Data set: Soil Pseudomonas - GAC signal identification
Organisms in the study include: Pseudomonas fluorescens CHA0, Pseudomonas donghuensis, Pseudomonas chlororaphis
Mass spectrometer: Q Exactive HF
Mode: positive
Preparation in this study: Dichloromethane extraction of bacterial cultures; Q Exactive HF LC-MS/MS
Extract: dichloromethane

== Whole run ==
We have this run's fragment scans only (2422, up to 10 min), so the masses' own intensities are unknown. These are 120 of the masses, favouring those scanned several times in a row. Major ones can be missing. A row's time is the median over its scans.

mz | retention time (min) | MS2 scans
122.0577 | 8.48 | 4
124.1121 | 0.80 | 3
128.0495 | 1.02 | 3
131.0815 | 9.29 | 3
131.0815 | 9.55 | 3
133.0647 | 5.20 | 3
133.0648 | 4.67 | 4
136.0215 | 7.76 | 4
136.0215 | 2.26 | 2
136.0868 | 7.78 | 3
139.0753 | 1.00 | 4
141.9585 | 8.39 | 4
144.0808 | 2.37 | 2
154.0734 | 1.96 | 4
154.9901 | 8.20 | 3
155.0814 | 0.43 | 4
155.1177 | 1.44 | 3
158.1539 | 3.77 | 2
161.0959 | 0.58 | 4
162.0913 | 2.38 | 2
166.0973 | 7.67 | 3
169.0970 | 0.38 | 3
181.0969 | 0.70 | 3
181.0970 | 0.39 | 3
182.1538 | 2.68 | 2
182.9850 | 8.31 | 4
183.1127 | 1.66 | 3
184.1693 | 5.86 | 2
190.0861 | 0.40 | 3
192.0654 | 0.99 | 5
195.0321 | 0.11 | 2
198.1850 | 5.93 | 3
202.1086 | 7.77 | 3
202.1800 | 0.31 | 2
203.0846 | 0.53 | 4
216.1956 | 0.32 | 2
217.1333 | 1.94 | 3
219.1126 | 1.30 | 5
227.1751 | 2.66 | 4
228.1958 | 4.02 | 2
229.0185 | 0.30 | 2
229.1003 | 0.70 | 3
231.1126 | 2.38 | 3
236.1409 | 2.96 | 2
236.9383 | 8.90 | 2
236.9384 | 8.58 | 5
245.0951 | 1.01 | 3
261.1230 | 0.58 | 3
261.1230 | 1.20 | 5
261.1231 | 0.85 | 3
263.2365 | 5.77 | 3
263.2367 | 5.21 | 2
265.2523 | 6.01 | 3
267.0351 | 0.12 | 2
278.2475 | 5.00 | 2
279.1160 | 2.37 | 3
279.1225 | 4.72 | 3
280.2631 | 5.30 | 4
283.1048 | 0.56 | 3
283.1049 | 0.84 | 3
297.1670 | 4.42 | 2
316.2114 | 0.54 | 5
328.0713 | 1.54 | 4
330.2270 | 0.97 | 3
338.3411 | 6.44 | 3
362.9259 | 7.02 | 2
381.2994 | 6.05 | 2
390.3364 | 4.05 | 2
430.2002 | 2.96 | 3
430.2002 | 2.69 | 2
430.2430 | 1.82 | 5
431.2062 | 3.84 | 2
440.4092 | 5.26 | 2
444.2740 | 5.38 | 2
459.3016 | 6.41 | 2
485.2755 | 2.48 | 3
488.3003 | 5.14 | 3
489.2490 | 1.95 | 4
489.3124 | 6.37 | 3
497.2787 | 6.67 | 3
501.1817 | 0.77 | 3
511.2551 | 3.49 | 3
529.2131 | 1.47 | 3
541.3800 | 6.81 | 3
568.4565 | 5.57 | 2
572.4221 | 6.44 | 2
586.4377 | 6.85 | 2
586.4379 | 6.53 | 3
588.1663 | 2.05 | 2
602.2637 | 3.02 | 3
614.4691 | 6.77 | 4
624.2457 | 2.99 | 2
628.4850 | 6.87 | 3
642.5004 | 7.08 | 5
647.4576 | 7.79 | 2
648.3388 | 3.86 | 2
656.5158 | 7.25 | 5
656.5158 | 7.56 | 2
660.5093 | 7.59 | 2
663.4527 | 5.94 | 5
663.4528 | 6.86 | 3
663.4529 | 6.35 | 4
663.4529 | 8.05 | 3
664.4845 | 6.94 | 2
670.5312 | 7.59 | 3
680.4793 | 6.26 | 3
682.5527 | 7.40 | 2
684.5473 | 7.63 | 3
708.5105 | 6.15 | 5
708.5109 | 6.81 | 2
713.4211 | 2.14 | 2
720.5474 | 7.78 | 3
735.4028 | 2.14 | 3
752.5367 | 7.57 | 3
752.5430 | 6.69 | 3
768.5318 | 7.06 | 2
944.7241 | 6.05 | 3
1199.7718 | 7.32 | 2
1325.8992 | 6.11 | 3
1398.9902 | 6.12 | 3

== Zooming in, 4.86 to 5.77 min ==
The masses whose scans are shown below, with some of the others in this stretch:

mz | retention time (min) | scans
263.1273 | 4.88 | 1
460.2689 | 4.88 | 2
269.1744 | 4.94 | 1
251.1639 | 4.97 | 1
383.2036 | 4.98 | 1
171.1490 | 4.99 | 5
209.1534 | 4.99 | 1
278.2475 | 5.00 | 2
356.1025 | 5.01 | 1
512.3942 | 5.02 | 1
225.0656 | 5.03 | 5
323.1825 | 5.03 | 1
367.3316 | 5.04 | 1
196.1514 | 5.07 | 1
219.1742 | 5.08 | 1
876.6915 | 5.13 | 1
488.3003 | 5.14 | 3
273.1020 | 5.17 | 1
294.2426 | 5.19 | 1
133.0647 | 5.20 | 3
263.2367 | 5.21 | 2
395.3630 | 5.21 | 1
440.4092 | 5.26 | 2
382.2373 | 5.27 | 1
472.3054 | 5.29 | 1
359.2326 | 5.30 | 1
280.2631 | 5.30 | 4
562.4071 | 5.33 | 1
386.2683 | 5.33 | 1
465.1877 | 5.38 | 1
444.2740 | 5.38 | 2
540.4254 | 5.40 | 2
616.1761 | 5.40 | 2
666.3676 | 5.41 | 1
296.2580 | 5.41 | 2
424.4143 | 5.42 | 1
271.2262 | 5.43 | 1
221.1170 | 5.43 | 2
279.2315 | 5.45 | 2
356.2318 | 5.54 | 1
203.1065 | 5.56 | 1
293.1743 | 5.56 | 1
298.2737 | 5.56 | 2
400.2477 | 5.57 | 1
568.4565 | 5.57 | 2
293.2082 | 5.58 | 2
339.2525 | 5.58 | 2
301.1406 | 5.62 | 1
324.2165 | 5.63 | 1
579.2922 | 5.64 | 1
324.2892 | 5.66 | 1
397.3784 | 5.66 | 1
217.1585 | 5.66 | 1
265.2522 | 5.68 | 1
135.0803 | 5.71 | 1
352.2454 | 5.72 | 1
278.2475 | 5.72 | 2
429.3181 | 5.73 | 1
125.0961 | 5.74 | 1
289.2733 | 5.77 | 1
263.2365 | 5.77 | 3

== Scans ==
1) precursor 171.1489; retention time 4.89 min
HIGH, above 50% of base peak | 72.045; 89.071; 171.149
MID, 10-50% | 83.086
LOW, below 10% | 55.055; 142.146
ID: Ion C9H19N2O+, likely [M+H]+ of C9H18N2O; structure open.
Ranked candidates for C9H18N2O [M+H]+: 3-Cyclohexyl-1,1-dimethylurea, CN(C)C(=O)NC1CCCCC1, p=28%; not listed, p=72%
Peaks: 55.055 = C4H7+; 72.045 = C3H6NO+ loss of C6H13N; 83.086 = C6H11+ loss of C3H8N2O; 89.071 = C3H9N2O+ loss of C6H10; 171.149 = C9H19N2O+ (precursor)

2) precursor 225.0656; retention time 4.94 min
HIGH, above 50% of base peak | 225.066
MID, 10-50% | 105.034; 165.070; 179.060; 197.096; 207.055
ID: Likely phenazine-1-carboxylic acid, O=C(O)c1cccc2nc3ccccc3nc12 (C13H8N2O2, [M+H]+).
Ranked candidates for C13H8N2O2 [M+H]+: phenazine-1-carboxylic acid, O=C(O)c1cccc2nc3ccccc3nc12, p=83%; not listed, p=17%
Peaks: 105.034 = C7H5O+ benzoyl; 179.060 = C12H7N2+ loss of CH2O2; 207.055 = C13H7N2O+ loss of H2O; 225.066 = C13H9N2O2+ (precursor)

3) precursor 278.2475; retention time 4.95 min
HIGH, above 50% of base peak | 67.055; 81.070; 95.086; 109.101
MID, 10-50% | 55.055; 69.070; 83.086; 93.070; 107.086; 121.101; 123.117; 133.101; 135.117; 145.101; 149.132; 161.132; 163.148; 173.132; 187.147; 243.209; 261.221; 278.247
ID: Composition C18H32NO+; not identified further. Class: Fatty Acyls.
Peaks: 55.055 = C4H7+; 67.055 = C5H7+; 69.070 = C5H9+; 81.070 = C6H9+; 83.086 = C6H11+; 93.070 = C7H9+; 95.086 = C7H11+; 107.086 = C8H11+; 109.101 = C8H13+; 121.101 = C9H13+; 123.117 = C9H15+; 133.101 = C10H13+; 135.117 = C10H15+; 145.101 = C11H13+; 149.132 = C11H17+; 161.132 = C12H17+; 163.148 = C12H19+; 261.221 = C18H29O+ loss of NH3; 278.247 = C18H32NO+ (precursor)

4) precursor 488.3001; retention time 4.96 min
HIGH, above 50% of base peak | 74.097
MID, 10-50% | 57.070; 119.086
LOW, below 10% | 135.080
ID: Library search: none. Ranked ion formulas (unconfirmed): C28H42NO6+ 0.88. If C28H42NO6+: assigned ions: 135.080 C9H11O+, 119.086 C9H11+, 74.097 C4H12N+, 57.070 C4H9+.

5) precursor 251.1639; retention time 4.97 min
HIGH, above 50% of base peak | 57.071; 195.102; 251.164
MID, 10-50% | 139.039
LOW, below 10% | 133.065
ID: Likely 3,5-Di-Tert-Butyl-4-Hydroxybenzoic Acid, CC(C)(C)c1cc(C(=O)O)cc(C(C)(C)C)c1O (C15H22O3, [M+H]+). Class: Benzene and substituted derivatives.
Ranked candidates for C15H22O3 [M+H]+: 3,5-Di-Tert-Butyl-4-Hydroxybenzoic Acid, CC(C)(C)c1cc(C(=O)O)cc(C(C)(C)C)c1O, p=71%; not listed, p=29%
Peaks: 57.071 = C4H9+ (*C(C)(C)C); 133.065 = C9H9O+; 139.039 = C7H7O3+; 195.102 = C11H15O3+ (*c1cc(C(=O)O)cc(C(C)(C)C)c1O); 251.164 = C15H23O3+ (precursor)

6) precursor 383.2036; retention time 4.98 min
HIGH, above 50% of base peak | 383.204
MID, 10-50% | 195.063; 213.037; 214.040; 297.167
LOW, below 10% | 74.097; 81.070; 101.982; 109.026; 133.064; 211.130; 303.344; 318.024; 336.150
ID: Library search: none. Ranked ion formulas (unconfirmed): C18H32NaO7+ 0.58. Top candidate: [M+Na]+ of C18H32O7. If C18H32NaO7+: fragment formulas: 297.167 C14H26NaO5+, 213.037 C7H10NaO6+, 211.130 C10H20NaO3+, 195.063 C8H12NaO4+, 133.064 C9H9O+, 109.026 C4H6NaO2+, 81.070 C6H9+.

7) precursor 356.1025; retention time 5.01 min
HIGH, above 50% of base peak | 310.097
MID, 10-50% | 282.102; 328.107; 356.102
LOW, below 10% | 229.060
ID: Likely Pityriacitrin B, O=C(O)c1cc2c([nH]c3ccccc32)c(C(=O)c2c[nH]c3ccccc23)n1 (C21H13N3O3, [M+H]+). Class: Harmala alkaloids.
Ranked candidates for C21H13N3O3 [M+H]+: Pityriacitrin B, O=C(O)c1cc2c([nH]c3ccccc32)c(C(=O)c2c[nH]c3ccccc23)n1, p=74%; not listed, p=26%
Peaks: 229.060 = C12H9N2O3+; 282.102 = C19H12N3+ loss of C2H2O3; 310.097 = C20H12N3O+ loss of CH2O2; 356.102 = C21H14N3O3+ (precursor)

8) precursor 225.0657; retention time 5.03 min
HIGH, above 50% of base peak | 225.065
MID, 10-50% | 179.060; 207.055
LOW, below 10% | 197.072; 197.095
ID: Composition C13H9N2O2+; not identified further. Class: Diazanaphthalenes.
Peaks: 179.060 = C12H7N2+ loss of CH2O2; 197.072 = C12H9N2O+ loss of CO; 207.055 = C13H7N2O+ loss of H2O; 225.065 = C13H9N2O2+ (precursor)

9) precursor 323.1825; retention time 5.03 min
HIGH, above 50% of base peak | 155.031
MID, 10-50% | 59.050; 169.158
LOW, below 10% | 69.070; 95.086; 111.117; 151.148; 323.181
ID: Tentative composition C16H28NaO5+.
Peaks: 59.050 = C3H7O+; 69.070 = C5H9+; 95.086 = C7H11+; 111.117 = C8H15+; 151.148 = C11H19+; 155.031 = C5H8NaO4+; 169.158 = C11H21O+; 323.181 = C16H28NaO5+ (precursor)

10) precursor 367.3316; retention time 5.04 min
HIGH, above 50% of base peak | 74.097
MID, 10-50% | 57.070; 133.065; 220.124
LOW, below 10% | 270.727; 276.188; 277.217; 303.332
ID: Tentative composition C22H43N2O2+.
Peaks: 57.070 = C4H9+; 74.097 = C4H12N+; 133.065 = C9H9O+

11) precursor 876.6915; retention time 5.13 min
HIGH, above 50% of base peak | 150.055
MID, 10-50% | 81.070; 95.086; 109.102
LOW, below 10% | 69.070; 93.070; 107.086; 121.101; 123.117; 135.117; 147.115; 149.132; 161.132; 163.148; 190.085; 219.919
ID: Tentative composition C52H94NO9+.
Peaks: 69.070 = C5H9+; 81.070 = C6H9+; 93.070 = C7H9+; 95.086 = C7H11+; 107.086 = C8H11+; 109.102 = C8H13+; 121.101 = C9H13+; 123.117 = C9H15+; 135.117 = C10H15+; 149.132 = C11H17+; 150.055 = C8H8NO2+; 163.148 = C12H19+

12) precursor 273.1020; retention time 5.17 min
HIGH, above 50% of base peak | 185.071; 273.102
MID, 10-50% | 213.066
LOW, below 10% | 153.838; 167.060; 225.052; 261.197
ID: Likely phenyl(9H-pyrido[3,4-b]indol-1-yl)methanone, O=C(c1ccccc1)c1nccc2c1[nH]c1ccccc12 (C18H12N2O, [M+H]+).
Ranked candidates for C18H12N2O [M+H]+: phenyl(9H-pyrido[3,4-b]indol-1-yl)methanone, O=C(c1ccccc1)c1nccc2c1[nH]c1ccccc12, p=70%; not listed, p=30%
Peaks: 167.060 = C11H7N2+ (*c1nccc2c1[nH]c1ccccc12); 185.071 = C11H9N2O+ loss of C7H4; 273.102 = C18H13N2O+ (precursor)

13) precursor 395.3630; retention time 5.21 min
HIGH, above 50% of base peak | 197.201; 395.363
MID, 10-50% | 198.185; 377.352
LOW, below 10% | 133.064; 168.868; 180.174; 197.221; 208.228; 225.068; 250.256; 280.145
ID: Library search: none. Ranked ion formulas (unconfirmed): C24H47N2O2+ 0.96. If C24H47N2O2+: peaks explained: 377.352 C24H45N2O+, 198.185 C12H24NO+, 197.201 C12H25N2+, 133.064 C9H9O+.

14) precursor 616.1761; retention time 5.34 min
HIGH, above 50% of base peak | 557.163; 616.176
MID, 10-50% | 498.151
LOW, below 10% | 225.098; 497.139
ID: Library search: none. Ranked ion formulas (unconfirmed): C24H36NNaO14P+ 0.22.

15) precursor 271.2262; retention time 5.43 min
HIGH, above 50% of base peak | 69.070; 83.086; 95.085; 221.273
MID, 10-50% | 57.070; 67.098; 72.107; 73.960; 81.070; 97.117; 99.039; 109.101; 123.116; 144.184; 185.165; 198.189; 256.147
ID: Tentative composition C16H31O3+.
Peaks: 57.070 = C4H9+; 69.070 = C5H9+; 81.070 = C6H9+; 83.086 = C6H11+; 95.085 = C7H11+; 109.101 = C8H13+; 123.116 = C9H15+

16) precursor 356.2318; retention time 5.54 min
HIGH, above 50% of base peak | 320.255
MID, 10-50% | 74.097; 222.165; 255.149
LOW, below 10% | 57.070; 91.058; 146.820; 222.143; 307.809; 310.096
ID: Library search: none. No formula scored well. Precursor loses HCl to 320.255. Low-mass fragments fit 74.097 C4H12N+, 57.070 C4H9+.

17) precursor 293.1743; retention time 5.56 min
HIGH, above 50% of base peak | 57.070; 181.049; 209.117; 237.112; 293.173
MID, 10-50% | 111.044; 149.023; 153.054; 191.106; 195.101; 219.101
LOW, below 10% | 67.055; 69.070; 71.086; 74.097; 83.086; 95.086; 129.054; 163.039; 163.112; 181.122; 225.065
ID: Ion C17H25O4+, likely [M+H]+ of C17H24O4; structure open.
Peaks: 57.070 = C4H9+; 67.055 = C5H7+; 69.070 = C5H9+; 71.086 = C5H11+; 83.086 = C6H11+; 95.086 = C7H11+; 111.044 = C6H7O2+; 129.054 = C6H9O3+; 149.023 = C8H5O3+; 153.054 = C8H9O3+; 163.039 = C9H7O3+; 163.112 = C11H15O+; 181.049 = C9H9O4+; 181.122 = C11H17O2+; 191.106 = C12H15O2+; 195.101 = C11H15O3+ loss of C6H10O; 209.117 = C12H17O3+ loss of C5H8O; 219.101 = C13H15O3+ loss of C4H10O; 237.112 = C13H17O4+ loss of C4H8; 293.173 = C17H25O4+ (precursor)

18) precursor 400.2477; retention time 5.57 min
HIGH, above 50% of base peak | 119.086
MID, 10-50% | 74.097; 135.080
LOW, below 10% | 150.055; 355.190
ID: Tentative composition C24H34NO4+.
Peaks: 74.097 = C4H12N+; 119.086 = C9H11+; 135.080 = C9H11O+; 150.055 = C8H8NO2+; 355.190 = C22H27O4+ loss of C2H7N

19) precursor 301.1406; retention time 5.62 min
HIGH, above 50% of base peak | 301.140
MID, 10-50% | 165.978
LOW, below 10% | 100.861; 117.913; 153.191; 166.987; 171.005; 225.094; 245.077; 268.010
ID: Tentative composition C16H22NaO4+.

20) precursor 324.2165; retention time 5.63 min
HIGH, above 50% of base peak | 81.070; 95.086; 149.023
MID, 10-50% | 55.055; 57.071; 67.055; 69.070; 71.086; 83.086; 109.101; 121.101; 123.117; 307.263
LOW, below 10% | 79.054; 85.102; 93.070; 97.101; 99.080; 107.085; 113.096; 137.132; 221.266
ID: Ion C18H30NO4+, likely [M+NH4]+ of C18H26O4; structure open. Class: Benzene and substituted derivatives.
Peaks: 55.055 = C4H7+; 57.071 = C4H9+; 67.055 = C5H7+; 69.070 = C5H9+; 71.086 = C5H11+; 79.054 = C6H7+; 81.070 = C6H9+; 83.086 = C6H11+; 85.102 = C6H13+; 93.070 = C7H9+; 95.086 = C7H11+; 97.101 = C7H13+; 99.080 = C6H11O+; 107.085 = C8H11+; 109.101 = C8H13+; 113.096 = C7H13O+; 121.101 = C9H13+; 123.117 = C9H15+; 137.132 = C10H17+; 149.023 = C8H5O3+

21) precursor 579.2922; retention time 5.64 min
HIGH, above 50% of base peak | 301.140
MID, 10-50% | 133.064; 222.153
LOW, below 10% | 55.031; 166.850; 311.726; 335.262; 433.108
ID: Tentative composition C32H44NaO8+.
Peaks: 133.064 = C9H9O+; 301.140 = C16H22NaO4+

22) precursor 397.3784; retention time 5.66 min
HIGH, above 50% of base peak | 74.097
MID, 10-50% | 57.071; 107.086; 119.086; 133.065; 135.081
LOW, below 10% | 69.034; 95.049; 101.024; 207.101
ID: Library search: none. Ranked ion formulas (unconfirmed): C24H49N2O2+ 0.64. Top candidate: [M+H]+ of C24H48N2O2. If C24H49N2O2+: fragment formulas: 135.081 C9H11O+, 133.065 C9H9O+, 119.086 C9H11+, 107.086 C8H11+, 95.049 C6H7O+, 74.097 C4H12N+, 69.034 C4H5O+, 57.071 C4H9+.

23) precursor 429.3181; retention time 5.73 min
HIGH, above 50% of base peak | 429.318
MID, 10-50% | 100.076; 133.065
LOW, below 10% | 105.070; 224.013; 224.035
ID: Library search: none. No formula scored well. Low-mass fragments fit 100.076 C5H10NO+.

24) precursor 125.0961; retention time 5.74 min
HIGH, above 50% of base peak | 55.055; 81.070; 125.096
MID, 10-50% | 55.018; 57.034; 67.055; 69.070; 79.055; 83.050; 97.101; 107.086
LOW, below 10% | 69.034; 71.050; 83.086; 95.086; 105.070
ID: Ion C8H13O+, likely [M+H]+ of C8H12O; structure open.
Peaks: 55.018 = C3H3O+ loss of C5H10; 55.055 = C4H7+ loss of C4H6O; 57.034 = C3H5O+ loss of C5H8; 67.055 = C5H7+ loss of C3H6O; 69.034 = C4H5O+ loss of C4H8; 69.070 = C5H9+ loss of C3H4O; 71.050 = C4H7O+ loss of C4H6; 79.055 = C6H7+ loss of C2H6O; 81.070 = C6H9+ loss of C2H4O; 83.050 = C5H7O+ loss of C3H6; 83.086 = C6H11+ loss of C2H2O; 95.086 = C7H11+ loss of CH2O; 97.101 = C7H13+ loss of CO; 107.086 = C8H11+ loss of H2O; 125.096 = C8H13O+ (precursor)

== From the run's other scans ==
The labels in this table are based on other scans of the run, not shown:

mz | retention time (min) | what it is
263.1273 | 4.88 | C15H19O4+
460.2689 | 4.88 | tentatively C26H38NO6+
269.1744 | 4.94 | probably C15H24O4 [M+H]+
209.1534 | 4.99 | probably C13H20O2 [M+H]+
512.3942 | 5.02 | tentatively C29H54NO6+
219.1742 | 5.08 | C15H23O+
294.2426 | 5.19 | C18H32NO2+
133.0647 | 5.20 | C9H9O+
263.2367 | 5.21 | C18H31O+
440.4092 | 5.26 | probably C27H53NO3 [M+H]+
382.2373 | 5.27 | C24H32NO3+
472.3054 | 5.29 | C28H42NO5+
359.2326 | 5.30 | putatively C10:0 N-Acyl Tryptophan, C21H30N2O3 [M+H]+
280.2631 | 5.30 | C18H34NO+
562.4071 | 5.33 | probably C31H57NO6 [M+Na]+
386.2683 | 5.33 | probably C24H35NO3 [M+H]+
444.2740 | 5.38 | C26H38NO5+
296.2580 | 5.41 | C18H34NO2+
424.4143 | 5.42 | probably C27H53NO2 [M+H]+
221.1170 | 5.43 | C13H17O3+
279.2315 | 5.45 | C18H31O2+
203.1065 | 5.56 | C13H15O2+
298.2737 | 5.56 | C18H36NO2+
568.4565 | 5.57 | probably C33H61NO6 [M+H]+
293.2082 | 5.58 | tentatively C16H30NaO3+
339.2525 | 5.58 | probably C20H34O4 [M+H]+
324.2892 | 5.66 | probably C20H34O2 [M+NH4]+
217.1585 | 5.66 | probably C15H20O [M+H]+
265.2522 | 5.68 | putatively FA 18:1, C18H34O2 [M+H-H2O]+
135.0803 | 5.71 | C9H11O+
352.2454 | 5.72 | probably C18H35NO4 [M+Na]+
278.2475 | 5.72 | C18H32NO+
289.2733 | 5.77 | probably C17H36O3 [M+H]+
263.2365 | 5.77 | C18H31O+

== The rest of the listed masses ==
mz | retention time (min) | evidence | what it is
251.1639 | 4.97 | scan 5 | likely 3,5-Di-Tert-Butyl-4-Hydroxybenzoic Acid, C15H22O3 [M+H]+, usually a lab contaminant
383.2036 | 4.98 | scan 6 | unknown
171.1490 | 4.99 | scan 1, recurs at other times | probably C9H18N2O [M+H]+ (perhaps background, or a peak's tail)
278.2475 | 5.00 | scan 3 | C18H32NO+
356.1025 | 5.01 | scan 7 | likely Pityriacitrin B, C21H13N3O3 [M+H]+
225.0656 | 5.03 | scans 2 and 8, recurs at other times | likely phenazine-1-carboxylic acid, C13H8N2O2 [M+H]+ (perhaps background, or a peak's tail)
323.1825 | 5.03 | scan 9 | tentatively C16H28NaO5+
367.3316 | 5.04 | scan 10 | tentatively C22H43N2O2+
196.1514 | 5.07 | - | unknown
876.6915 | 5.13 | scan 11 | tentatively C52H94NO9+
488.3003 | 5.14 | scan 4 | unknown
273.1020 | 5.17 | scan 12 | likely phenyl(9H-pyrido[3,4-b]indol-1-yl)methanone, C18H12N2O [M+H]+
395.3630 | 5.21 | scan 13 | unknown
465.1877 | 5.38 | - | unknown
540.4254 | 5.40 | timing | probably [M+H]+ of the molecule that gives 562.4071 (C31H57NO6)
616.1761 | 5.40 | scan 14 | unknown
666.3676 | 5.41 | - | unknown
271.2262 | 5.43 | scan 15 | tentatively C16H31O3+
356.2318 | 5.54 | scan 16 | unknown
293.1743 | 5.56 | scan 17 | probably C17H24O4 [M+H]+
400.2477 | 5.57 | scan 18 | tentatively C24H34NO4+
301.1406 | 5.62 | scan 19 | tentatively C16H22NaO4+
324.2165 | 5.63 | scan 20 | probably C18H26O4 [M+NH4]+
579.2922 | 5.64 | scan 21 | tentatively C32H44NaO8+
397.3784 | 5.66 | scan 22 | unknown
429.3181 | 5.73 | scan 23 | unknown
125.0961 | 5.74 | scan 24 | probably C8H12O [M+H]+

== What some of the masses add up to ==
- At 5.33 min, 2 masses probably come from one molecule, C31H57NO6: 562.4071 [M+Na]+ and 540.4254 [M+H]+.